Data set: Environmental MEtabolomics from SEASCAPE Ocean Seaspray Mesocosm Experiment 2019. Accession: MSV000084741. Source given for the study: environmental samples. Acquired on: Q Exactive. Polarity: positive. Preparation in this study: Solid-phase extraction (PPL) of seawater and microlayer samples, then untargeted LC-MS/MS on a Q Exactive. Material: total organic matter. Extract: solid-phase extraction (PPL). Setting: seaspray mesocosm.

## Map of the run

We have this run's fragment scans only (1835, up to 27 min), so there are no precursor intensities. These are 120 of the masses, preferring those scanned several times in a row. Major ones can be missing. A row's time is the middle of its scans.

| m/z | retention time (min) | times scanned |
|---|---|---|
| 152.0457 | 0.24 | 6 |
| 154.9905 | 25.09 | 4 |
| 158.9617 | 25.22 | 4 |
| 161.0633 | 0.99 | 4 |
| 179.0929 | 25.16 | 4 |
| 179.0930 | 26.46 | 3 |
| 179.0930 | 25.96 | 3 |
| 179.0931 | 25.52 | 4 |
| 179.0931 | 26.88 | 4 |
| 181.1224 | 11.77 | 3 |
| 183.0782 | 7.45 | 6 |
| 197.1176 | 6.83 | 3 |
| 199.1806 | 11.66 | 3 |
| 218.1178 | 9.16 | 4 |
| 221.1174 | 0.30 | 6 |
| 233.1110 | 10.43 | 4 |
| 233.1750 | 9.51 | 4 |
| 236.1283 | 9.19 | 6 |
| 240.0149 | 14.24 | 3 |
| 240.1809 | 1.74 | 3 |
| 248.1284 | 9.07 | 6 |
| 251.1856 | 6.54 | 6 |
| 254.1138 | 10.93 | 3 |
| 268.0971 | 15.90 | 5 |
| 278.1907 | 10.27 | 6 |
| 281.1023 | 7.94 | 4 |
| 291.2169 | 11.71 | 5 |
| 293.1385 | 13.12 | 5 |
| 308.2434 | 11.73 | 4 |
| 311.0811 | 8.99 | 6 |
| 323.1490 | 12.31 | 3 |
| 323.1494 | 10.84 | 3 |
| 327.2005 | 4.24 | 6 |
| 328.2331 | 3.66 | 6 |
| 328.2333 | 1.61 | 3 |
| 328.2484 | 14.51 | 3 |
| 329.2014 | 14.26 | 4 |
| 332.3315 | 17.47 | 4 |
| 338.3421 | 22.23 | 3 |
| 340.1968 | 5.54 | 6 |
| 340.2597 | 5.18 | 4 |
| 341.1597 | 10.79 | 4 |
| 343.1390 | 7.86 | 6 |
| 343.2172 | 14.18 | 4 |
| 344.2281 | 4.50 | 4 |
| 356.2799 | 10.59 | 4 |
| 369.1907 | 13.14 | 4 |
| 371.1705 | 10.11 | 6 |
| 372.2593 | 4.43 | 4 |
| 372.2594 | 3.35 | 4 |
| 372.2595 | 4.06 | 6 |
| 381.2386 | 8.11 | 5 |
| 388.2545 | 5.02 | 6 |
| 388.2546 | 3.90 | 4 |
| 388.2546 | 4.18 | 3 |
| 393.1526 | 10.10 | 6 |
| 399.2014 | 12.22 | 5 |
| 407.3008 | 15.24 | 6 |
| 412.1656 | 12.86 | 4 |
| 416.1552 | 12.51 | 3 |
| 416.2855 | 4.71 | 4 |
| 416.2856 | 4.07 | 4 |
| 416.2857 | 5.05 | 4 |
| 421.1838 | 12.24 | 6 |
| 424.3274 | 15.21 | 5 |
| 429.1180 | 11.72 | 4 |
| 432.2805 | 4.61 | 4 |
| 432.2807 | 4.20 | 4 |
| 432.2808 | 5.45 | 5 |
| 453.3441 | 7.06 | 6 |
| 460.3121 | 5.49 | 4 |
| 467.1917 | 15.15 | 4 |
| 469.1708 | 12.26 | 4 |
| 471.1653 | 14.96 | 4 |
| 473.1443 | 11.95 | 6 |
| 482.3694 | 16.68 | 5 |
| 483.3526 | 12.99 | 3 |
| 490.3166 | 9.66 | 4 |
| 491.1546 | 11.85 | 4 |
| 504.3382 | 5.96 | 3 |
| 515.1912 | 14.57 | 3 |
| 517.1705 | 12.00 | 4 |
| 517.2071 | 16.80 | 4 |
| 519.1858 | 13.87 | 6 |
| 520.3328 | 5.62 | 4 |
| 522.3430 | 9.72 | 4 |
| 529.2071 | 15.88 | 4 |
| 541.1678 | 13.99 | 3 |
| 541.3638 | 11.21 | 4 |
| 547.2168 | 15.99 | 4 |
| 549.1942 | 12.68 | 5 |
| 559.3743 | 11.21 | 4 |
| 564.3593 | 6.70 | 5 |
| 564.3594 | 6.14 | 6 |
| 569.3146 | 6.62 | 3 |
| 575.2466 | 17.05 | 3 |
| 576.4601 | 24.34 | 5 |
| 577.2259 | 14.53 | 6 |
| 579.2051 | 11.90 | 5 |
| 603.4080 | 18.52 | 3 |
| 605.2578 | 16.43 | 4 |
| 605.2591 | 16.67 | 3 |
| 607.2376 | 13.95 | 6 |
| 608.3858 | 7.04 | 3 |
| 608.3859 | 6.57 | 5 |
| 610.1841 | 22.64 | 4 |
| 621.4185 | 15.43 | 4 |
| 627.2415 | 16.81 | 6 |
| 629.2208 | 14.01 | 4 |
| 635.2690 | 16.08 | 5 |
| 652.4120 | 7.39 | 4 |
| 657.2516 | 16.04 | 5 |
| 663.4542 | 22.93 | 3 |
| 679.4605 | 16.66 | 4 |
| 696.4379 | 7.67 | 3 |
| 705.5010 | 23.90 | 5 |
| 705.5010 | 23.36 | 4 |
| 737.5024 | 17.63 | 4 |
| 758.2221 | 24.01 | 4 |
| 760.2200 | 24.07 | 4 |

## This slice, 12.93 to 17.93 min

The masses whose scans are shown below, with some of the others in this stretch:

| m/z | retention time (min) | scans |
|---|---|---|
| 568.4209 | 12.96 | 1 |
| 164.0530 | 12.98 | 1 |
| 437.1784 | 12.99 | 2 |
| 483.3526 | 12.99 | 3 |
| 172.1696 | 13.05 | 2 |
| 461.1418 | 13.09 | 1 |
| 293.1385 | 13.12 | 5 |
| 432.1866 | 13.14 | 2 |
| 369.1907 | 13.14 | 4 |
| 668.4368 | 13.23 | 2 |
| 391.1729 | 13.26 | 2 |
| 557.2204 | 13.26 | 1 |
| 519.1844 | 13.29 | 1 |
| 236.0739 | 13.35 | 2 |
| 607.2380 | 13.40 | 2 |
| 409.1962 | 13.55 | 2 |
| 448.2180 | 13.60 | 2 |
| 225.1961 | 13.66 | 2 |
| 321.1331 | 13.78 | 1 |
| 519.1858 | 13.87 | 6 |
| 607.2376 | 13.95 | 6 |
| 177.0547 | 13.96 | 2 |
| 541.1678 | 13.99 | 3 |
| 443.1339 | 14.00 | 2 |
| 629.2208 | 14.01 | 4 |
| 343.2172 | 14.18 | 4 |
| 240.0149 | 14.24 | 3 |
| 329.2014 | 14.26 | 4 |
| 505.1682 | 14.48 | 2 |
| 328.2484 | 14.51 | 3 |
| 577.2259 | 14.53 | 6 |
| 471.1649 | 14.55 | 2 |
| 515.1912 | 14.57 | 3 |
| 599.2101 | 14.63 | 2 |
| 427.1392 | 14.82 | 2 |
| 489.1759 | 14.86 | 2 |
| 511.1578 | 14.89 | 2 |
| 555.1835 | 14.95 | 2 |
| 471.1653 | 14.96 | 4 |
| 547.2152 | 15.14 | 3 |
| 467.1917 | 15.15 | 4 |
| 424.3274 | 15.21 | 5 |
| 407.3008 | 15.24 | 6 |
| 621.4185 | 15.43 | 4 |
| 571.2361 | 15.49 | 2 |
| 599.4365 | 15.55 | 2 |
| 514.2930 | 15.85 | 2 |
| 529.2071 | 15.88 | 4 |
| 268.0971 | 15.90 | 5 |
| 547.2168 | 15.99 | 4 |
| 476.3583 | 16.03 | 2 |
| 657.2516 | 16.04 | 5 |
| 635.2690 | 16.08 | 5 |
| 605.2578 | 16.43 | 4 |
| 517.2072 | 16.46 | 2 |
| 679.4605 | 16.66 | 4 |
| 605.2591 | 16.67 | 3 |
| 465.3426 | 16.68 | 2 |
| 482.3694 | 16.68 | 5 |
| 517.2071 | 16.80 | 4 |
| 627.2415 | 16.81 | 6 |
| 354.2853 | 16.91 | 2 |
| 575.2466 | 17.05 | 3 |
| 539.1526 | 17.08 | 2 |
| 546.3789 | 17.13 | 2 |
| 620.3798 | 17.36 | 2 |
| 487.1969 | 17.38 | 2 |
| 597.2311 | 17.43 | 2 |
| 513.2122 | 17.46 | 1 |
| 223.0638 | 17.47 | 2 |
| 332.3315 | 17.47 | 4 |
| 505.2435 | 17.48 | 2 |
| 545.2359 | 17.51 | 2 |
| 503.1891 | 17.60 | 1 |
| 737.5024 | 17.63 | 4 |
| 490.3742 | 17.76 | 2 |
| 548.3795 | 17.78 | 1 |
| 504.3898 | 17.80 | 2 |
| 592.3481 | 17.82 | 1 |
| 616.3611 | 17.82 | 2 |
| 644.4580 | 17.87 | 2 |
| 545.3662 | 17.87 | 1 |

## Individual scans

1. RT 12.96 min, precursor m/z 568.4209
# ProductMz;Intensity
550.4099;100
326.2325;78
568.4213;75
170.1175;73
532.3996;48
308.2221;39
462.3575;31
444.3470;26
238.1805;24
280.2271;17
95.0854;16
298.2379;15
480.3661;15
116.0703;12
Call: Ion formula probably C32H58NO7+.
Fragment ions: 95.0854: C7H11+ | 116.0703: C5H10NO2+ | 170.1175: C9H16NO2+ | 238.1805: C14H24NO2+ | 280.2271: C17H30NO2+ | 298.2379: C17H32NO3+ | 308.2221: C18H30NO3+ | 326.2325: C18H32NO4+ | 462.3575: C28H48NO4+ (loss of C4H10O3) | 532.3996: C32H54NO5+ (loss of 2 H2O) | 550.4099: C32H56NO6+ (loss of H2O) | 568.4213: C32H58NO7+ (precursor)

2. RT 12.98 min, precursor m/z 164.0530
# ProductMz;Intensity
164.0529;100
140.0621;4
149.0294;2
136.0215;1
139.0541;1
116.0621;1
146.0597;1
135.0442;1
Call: Ion formula probably C9H10NS+. The call may need more than this one scan.

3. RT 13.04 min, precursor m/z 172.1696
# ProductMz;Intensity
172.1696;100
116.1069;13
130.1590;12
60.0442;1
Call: Likely N,N-Dibutylacetamide, CCCCN(CCCC)C(C)=O (C10H21NO, [M+H]+).
Ranked candidates for C10H21NO [M+H]+: 0.71 N,N-Dibutylacetamide, CCCCN(CCCC)C(C)=O | 0.29 none of these
Fragment ions: 60.0442: C2H6NO+ (loss of C8H16) | 116.1069: C6H14NO+ (*N(CCCC)C(C)=O) | 130.1590: C8H20N+ (loss of C2H2O) | 172.1696: C10H22NO+ (precursor)

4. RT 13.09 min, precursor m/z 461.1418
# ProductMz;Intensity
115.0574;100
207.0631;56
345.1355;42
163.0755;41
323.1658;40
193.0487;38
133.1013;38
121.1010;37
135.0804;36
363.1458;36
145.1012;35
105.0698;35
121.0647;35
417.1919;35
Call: Low-mass fragments fit 145.1012 C11H13+, 135.0804 C9H11O+, 133.1013 C10H13+, 121.1010 C9H13+, 121.0647 C8H9O+, 105.0698 C8H9+. Formula: undetermined. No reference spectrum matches.

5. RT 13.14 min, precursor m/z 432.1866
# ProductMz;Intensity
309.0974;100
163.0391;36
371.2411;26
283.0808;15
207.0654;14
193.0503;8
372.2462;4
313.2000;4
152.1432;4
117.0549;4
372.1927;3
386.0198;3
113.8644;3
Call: Likely formula C19H26O10 ([M+NH4]+, ion C19H30NO10+).

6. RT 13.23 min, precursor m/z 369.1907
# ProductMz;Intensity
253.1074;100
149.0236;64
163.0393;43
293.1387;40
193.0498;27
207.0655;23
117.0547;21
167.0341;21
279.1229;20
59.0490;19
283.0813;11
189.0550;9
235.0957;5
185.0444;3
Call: Likely formula C19H28O7 ([M+H]+, ion C19H29O7+).
Fragment ions: 59.0490: C3H7O+ | 117.0547: C5H9O3+ | 149.0236: C8H5O3+ | 163.0393: C9H7O3+ | 167.0341: C8H7O4+ | 189.0550: C11H9O3+ | 193.0498: C10H9O4+ (loss of C9H20O3) | 207.0655: C11H11O4+ (loss of C8H18O3) | 235.0957: C13H15O4+ (loss of C6H14O3) | 253.1074: C13H17O5+ (loss of C6H12O2) | 279.1229: C15H19O5+ (loss of C4H10O2) | 283.0813: C13H15O7+ (loss of C6H14) | 293.1387: C16H21O5+ (loss of C3H8O2)

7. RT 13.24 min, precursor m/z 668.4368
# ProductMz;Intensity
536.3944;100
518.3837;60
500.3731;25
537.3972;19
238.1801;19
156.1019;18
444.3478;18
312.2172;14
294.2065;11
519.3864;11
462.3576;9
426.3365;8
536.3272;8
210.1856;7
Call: Ion formula probably C36H62NO10+.
Fragment ions: 156.1019: C8H14NO2+ | 210.1856: C13H24NO+ | 238.1801: C14H24NO2+ | 294.2065: C17H28NO3+ | 312.2172: C17H30NO4+ | 426.3365: C28H44NO2+ | 444.3478: C28H46NO3+ | 462.3576: C28H48NO4+ | 500.3731: C31H50NO4+ (loss of C5H12O6) | 518.3837: C31H52NO5+ (loss of C5H10O5) | 536.3944: C31H54NO6+ (loss of C5H8O4)

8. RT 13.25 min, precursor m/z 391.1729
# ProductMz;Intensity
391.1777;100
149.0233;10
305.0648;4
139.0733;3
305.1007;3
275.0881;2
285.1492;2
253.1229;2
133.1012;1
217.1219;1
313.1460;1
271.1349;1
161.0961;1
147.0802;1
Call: Low-mass fragments fit 133.1012 C10H13+. Formula: undetermined. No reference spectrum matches.

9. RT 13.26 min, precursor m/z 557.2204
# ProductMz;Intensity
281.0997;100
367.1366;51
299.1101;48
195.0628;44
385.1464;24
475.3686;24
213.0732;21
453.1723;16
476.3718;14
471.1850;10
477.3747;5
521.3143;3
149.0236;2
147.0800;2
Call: Likely CC(O)CC(=O)OC(C)CC(=O)OC(C)CC(=O)OC(C)CC(=O)OC(C)CC(=O)OC(C)CC(=O)O (C24H38O13, [M+Na]+).
Ranked candidates for C24H38O13 [M+Na]+: 0.79 CC(O)CC(=O)OC(C)CC(=O)OC(C)CC(=O)OC(C)CC(=O)OC(C)CC(=O)OC(C)CC(=O)O | 0.21 none of these
Fragment ions: 195.0628: C8H12NaO4+ | 213.0732: C8H14NaO5+ | 281.0997: C12H18NaO6+ | 299.1101: C12H20NaO7+ | 367.1366: C16H24NaO8+ (loss of C8H14O5) | 385.1464: C16H26NaO9+ (loss of C8H12O4) | 453.1723: C20H30NaO10+ (loss of C4H8O3)

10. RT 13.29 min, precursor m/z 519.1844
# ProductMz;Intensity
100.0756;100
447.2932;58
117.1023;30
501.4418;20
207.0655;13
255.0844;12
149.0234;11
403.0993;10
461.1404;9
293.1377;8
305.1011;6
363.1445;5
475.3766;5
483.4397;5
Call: Ion formula C24H32NaO11+; adduct and structure open. A better scan would help confirm this.

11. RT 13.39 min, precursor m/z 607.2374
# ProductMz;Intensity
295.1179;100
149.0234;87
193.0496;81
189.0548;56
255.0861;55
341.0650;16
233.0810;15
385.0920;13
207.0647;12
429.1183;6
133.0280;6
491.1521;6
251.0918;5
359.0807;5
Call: Ion formula probably C28H40NaO13+. A better scan would help confirm this.
Fragment ions: 133.0280: C8H5O2+ | 149.0234: C8H5O3+ | 189.0548: C11H9O3+ | 193.0496: C10H9O4+ | 207.0647: C11H11O4+ | 233.0810: C13H13O4+ | 251.0918: C13H15O5+ | 255.0861: C12H15O6+ | 295.1179: C15H19O6+ | 491.1521: C22H28NaO11+ (loss of C6H12O2)

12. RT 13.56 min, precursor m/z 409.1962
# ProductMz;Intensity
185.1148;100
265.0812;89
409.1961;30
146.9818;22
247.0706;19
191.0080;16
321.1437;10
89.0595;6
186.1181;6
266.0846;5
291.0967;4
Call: Tentatively bis[2-(2-butoxyethoxy)ethyl] hydrogen phosphate, CCCCOCCOCCOP(=O)(O)OCCOCCOCCCC (C16H35O8P, [M+Na]+).
Ranked candidates for C16H35O8P [M+Na]+: 0.69 bis[2-(2-butoxyethoxy)ethyl] hydrogen phosphate, CCCCOCCOCCOP(=O)(O)OCCOCCOCCCC | 0.31 none of these
Fragment ions: 89.0595: C4H9O2+ | 146.9818: C2H5NaO4P+ | 185.1148: C8H18NaO3+ | 191.0080: C4H9NaO5P+ | 247.0706: C8H17NaO5P+ (loss of C8H18O3) | 265.0812: C8H19NaO6P+ (loss of C8H16O2) | 321.1437: C12H27NaO6P+ (loss of C4H8O2) | 409.1961: C16H35NaO8P+ (precursor)

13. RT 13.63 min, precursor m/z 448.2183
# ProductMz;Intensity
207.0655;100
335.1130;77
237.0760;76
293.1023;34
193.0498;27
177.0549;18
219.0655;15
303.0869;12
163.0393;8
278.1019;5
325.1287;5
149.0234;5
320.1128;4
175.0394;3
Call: Ion formula probably C20H34NO10+.
Fragment ions: 149.0234: C8H5O3+ | 163.0393: C9H7O3+ | 177.0549: C10H9O3+ | 193.0498: C10H9O4+ | 207.0655: C11H11O4+ | 219.0655: C12H11O4+ | 237.0760: C12H13O5+ | 335.1130: C17H19O7+

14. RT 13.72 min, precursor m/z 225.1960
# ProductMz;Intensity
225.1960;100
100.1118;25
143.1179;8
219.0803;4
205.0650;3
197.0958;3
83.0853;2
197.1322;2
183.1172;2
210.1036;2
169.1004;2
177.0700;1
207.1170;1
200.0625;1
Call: Likely Dicyclohexylurea, O=C(NC1CCCCC1)NC1CCCCC1 (C13H24N2O, [M+H]+). Class: Organic carbonic acids and derivatives.
Ranked candidates for C13H24N2O [M+H]+: 0.84 Dicyclohexylurea, O=C(NC1CCCCC1)NC1CCCCC1 | 0.16 none of these
Fragment ions: 83.0853: C6H11+ (*C1CCCCC1) | 100.1118: C6H14N+ (*NC1CCCCC1) | 143.1179: C7H15N2O+ (*NC(=O)NC1CCCCC1) | 225.1960: C13H25N2O+ (precursor)

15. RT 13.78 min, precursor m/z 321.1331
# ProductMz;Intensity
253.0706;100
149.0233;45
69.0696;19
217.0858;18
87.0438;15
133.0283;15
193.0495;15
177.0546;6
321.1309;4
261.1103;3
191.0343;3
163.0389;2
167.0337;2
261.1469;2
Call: Likely formula C17H20O6 ([M+H]+, ion C17H21O6+).
Fragment ions: 69.0696: C5H9+ | 87.0438: C4H7O2+ | 133.0283: C8H5O2+ (loss of C9H16O4) | 149.0233: C8H5O3+ (loss of C9H16O3) | 177.0546: C10H9O3+ (loss of C7H12O3) | 193.0495: C10H9O4+ (loss of C7H12O2) | 217.0858: C13H13O3+ (loss of C4H8O3) | 253.0706: C12H13O6+ (loss of C5H8) | 321.1309: C17H21O6+ (precursor)

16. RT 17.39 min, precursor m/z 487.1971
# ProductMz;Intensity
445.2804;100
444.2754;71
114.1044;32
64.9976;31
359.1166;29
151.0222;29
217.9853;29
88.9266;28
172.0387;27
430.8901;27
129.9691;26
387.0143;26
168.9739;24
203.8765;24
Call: Ion formula C26H31O9+; adduct and structure open. A better scan would help confirm this.

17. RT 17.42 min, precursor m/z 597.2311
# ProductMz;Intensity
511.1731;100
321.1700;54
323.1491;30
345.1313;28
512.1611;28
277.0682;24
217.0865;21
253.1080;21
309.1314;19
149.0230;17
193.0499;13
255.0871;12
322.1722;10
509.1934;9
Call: Likely formula C30H38O11 ([M+Na]+, ion C30H38NaO11+). This ion alone may not settle the call.
Fragment ions: 149.0230: C8H5O3+ | 193.0499: C10H9O4+ | 217.0865: C13H13O3+ | 253.1080: C13H17O5+ | 255.0871: C12H15O6+ | 277.0682: C12H14NaO6+ | 309.1314: C14H22NaO6+ | 321.1700: C18H25O5+ | 323.1491: C17H23O6+ | 345.1313: C17H22NaO6+

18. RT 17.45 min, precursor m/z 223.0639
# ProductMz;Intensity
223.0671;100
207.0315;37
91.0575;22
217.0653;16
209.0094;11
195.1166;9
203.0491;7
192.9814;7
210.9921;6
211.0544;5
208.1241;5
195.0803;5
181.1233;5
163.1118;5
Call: Formula: undetermined. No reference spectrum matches.

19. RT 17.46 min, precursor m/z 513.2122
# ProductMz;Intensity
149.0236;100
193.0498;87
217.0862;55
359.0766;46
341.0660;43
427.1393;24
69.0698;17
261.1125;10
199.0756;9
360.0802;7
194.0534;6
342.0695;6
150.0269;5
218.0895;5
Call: Ion formula probably C28H33O9+.
Fragment ions: 69.0698: C5H9+ | 149.0236: C8H5O3+ | 193.0498: C10H9O4+ | 199.0756: C13H11O2+ | 217.0862: C13H13O3+ | 261.1125: C15H17O4+ | 341.0660: C18H13O7+ (loss of C10H20O2) | 359.0766: C18H15O8+ (loss of C10H18O) | 427.1393: C23H23O8+ (loss of C5H10O)

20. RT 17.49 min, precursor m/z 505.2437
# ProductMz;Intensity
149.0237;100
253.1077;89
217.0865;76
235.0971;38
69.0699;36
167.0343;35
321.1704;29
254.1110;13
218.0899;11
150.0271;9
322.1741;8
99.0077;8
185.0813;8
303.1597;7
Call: Ion formula probably C27H37O9+.
Fragment ions: 69.0699: C5H9+ | 99.0077: C4H3O3+ | 149.0237: C8H5O3+ | 167.0343: C8H7O4+ | 185.0813: C9H13O4+ | 217.0865: C13H13O3+ | 235.0971: C13H15O4+ | 253.1077: C13H17O5+ | 303.1597: C18H23O4+ | 321.1704: C18H25O5+ (loss of C9H12O4)

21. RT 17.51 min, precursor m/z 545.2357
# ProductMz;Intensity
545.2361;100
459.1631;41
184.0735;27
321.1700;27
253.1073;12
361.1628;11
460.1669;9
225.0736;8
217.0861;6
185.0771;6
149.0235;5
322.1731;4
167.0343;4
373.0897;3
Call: Tentative formulas, best first: C25H41N2O7S2+ 0.17. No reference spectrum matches.

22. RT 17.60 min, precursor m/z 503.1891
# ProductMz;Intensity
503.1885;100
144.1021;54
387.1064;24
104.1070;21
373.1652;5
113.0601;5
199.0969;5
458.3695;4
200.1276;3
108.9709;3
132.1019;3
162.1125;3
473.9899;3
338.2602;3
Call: Ion formula probably C24H32NaO10+. A better scan would help confirm this.

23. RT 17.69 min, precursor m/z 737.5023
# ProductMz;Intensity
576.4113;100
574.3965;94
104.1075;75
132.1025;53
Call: Ion formula probably C36H74NaO13+. This ion alone may not settle the call.

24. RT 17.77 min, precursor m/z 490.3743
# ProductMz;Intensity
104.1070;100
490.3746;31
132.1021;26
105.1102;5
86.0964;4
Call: Likely LDGCC 16:0, CCCCCCCCCCCCCCCC(=O)OCC(O)COC(OCC[N+](C)(C)C)C(=O)[O-] or a close isomer (C26H51NO7, [M+H]+).
Fragment ions: 104.1070: C5H14NO+ | 132.1021: C6H14NO2+ | 490.3746: C26H52NO7+ (precursor)

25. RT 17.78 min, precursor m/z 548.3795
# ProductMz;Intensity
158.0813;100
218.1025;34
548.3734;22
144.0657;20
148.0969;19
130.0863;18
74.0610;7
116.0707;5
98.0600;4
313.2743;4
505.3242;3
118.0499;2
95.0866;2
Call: Tentative formulas, best first: C28H54NO9+ 0.74. If C28H54NO9+: fragments: 218.1025 C9H16NO5+, 158.0813 C7H12NO3+, 148.0969 C6H14NO3+, 144.0657 C6H10NO3+, 130.0863 C6H12NO2+, 116.0707 C5H10NO2+, 74.0610 C3H8NO+. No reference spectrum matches.

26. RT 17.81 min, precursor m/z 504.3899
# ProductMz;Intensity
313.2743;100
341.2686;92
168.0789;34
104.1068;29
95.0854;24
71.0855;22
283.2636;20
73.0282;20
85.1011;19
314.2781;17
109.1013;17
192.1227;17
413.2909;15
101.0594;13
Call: Low-mass fragments fit 109.1013 C8H13+, 104.1068 C5H14NO+, 101.0594 C5H9O2+, 95.0854 C7H11+, 85.1011 C6H13+, 73.0282 C3H5O2+, 71.0855 C5H11+. Formula: undetermined. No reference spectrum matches.

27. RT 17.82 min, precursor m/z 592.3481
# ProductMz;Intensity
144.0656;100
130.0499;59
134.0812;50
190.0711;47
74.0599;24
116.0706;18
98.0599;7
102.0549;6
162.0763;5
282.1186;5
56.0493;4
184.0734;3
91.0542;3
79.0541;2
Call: Tentative formulas, best first: C32H50NO9+ 0.86. If C32H50NO9+: assigned ions: 282.1186 C10H20NO8+, 190.0711 C7H12NO5+, 162.0763 C6H12NO4+. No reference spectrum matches.

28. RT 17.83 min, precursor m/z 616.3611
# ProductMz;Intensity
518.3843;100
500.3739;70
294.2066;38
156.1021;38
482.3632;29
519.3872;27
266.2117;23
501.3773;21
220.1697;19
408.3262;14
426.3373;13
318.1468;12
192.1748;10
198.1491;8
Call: Losses from the precursor: H3PO4 to 518.3843. Low-mass fragments fit 156.1021 C8H14NO2+. Tentative formulas, best first: C33H55KNO7+ 0.19. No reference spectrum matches.

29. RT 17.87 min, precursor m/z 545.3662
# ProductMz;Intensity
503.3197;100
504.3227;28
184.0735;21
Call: Likely formula C27H54O9 ([M+Na]+, ion C27H54NaO9+). This ion alone may not settle the call.
Fragment ions: 503.3197: C24H48NaO9+ (loss of C3H6)

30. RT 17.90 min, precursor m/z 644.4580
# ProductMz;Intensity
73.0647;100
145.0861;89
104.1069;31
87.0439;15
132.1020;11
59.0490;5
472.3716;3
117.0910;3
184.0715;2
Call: Ion formula probably C31H66NO12+.
Fragment ions: 59.0490: C3H7O+ | 73.0647: C4H9O+ | 87.0439: C4H7O2+ | 145.0861: C7H13O3+

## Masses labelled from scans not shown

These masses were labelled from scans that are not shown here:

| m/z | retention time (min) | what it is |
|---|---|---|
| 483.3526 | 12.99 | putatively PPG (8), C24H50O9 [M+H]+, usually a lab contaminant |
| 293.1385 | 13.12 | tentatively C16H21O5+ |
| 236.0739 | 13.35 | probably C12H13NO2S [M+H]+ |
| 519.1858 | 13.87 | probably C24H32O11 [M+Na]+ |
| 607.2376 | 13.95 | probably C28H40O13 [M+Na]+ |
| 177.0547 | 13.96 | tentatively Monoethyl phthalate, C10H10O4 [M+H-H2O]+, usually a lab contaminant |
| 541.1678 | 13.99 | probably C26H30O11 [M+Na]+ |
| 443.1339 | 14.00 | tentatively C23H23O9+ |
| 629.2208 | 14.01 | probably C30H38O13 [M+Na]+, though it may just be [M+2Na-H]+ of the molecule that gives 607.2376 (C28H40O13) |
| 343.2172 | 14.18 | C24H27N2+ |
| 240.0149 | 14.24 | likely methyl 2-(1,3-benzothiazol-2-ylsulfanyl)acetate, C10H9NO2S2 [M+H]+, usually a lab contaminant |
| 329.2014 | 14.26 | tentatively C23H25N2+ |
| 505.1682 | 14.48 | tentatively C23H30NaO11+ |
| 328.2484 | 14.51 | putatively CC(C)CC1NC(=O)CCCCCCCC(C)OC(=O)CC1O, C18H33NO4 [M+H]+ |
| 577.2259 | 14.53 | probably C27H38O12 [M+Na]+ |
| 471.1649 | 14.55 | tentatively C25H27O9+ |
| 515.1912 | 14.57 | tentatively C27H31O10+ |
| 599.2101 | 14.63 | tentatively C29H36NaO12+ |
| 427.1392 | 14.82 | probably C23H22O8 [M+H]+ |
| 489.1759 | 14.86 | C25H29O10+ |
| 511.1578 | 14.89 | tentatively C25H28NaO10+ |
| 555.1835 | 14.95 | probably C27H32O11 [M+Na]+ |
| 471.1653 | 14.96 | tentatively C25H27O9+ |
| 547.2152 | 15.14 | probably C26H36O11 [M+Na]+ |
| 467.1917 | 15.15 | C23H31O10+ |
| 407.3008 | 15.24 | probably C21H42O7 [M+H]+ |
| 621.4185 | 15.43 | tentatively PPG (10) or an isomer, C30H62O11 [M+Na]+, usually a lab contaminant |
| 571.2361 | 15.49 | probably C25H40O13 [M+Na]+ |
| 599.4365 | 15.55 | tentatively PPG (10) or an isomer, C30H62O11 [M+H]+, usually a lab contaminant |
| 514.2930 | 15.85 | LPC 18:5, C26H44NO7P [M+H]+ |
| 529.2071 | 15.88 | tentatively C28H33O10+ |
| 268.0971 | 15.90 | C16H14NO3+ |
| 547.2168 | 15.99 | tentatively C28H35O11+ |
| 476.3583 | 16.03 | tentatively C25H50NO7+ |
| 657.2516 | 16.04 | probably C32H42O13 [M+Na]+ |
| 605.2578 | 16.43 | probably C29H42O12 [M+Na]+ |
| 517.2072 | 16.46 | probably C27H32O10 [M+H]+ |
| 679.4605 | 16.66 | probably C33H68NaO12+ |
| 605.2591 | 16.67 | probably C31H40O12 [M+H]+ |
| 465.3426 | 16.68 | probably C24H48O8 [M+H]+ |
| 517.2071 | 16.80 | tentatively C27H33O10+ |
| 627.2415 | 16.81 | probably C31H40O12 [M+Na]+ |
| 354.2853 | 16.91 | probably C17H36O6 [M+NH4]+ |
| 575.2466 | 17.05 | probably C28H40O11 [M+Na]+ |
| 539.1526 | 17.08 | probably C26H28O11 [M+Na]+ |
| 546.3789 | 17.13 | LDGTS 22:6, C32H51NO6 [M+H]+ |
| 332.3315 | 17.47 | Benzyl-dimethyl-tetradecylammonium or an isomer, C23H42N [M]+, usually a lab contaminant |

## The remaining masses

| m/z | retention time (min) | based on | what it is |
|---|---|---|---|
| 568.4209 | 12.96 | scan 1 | tentatively C32H58NO7+ |
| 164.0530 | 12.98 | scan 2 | tentatively C9H10NS+ |
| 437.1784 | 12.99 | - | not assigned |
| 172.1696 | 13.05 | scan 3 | likely N,N-Dibutylacetamide, C10H21NO [M+H]+, usually a lab contaminant |
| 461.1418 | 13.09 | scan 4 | not assigned |
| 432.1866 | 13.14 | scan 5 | probably C19H26O10 [M+NH4]+ |
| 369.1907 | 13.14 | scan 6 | probably C19H28O7 [M+H]+ |
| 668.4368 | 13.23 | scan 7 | tentatively C36H62NO10+ |
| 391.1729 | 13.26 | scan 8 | not assigned |
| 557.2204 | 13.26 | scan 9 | likely CC(O)CC(=O)OC(C)CC(=O)OC(C)CC(=O)OC(C)CC(=O)OC(C)CC(=O)OC(C)CC(=O)O, C24H38O13 [M+Na]+, usually a lab contaminant |
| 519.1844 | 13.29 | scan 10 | probably C24H32NaO11+ |
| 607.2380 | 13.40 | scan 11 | tentatively C28H40NaO13+ |
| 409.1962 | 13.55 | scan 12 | tentatively bis[2-(2-butoxyethoxy)ethyl] hydrogen phosphate, C16H35O8P [M+Na]+, usually a lab contaminant |
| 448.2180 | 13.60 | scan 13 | tentatively C20H34NO10+ |
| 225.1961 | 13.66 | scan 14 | likely Dicyclohexylurea, C13H24N2O [M+H]+, usually a lab contaminant |
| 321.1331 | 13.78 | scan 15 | probably C17H20O6 [M+H]+ |
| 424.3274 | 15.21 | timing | probably [M+NH4]+ of the molecule that gives 407.3008 (C21H42O7) |
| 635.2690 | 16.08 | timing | probably [M+H]+ of the molecule that gives 657.2516 (C32H42O13) |
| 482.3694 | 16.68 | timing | probably [M+NH4]+ of the molecule that gives 465.3426 (C24H48O8) |
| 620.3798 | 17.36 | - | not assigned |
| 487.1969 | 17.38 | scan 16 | probably C26H31O9+ |
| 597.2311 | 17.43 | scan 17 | probably C30H38O11 [M+Na]+ |
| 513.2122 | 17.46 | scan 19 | tentatively C28H33O9+ |
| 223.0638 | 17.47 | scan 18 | not assigned |
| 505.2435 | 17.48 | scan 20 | tentatively C27H37O9+ |
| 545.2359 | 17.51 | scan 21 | not assigned |
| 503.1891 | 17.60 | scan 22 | tentatively C24H32NaO10+ |
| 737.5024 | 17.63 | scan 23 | tentatively C36H74NaO13+ |
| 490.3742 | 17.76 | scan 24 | likely LDGCC 16:0 or an isomer, C26H51NO7 [M+H]+ |
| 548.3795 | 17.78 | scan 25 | not assigned |
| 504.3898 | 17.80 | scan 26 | not assigned |
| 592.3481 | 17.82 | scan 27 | not assigned |
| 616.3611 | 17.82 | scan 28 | not assigned |
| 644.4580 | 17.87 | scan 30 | tentatively C31H66NO12+ |
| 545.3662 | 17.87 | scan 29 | probably C27H54O9 [M+Na]+ |

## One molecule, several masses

- At 15.24 min, 2 masses probably come from one molecule, C21H42O7: 407.3008 [M+H]+ and 424.3274 [M+NH4]+.
- At 16.04 min, 2 masses probably come from one molecule, C32H42O13: 657.2516 [M+Na]+ and 635.2690 [M+H]+.
- At 16.68 min, 2 masses probably come from one molecule, C24H48O8: 465.3426 [M+H]+ and 482.3694 [M+NH4]+.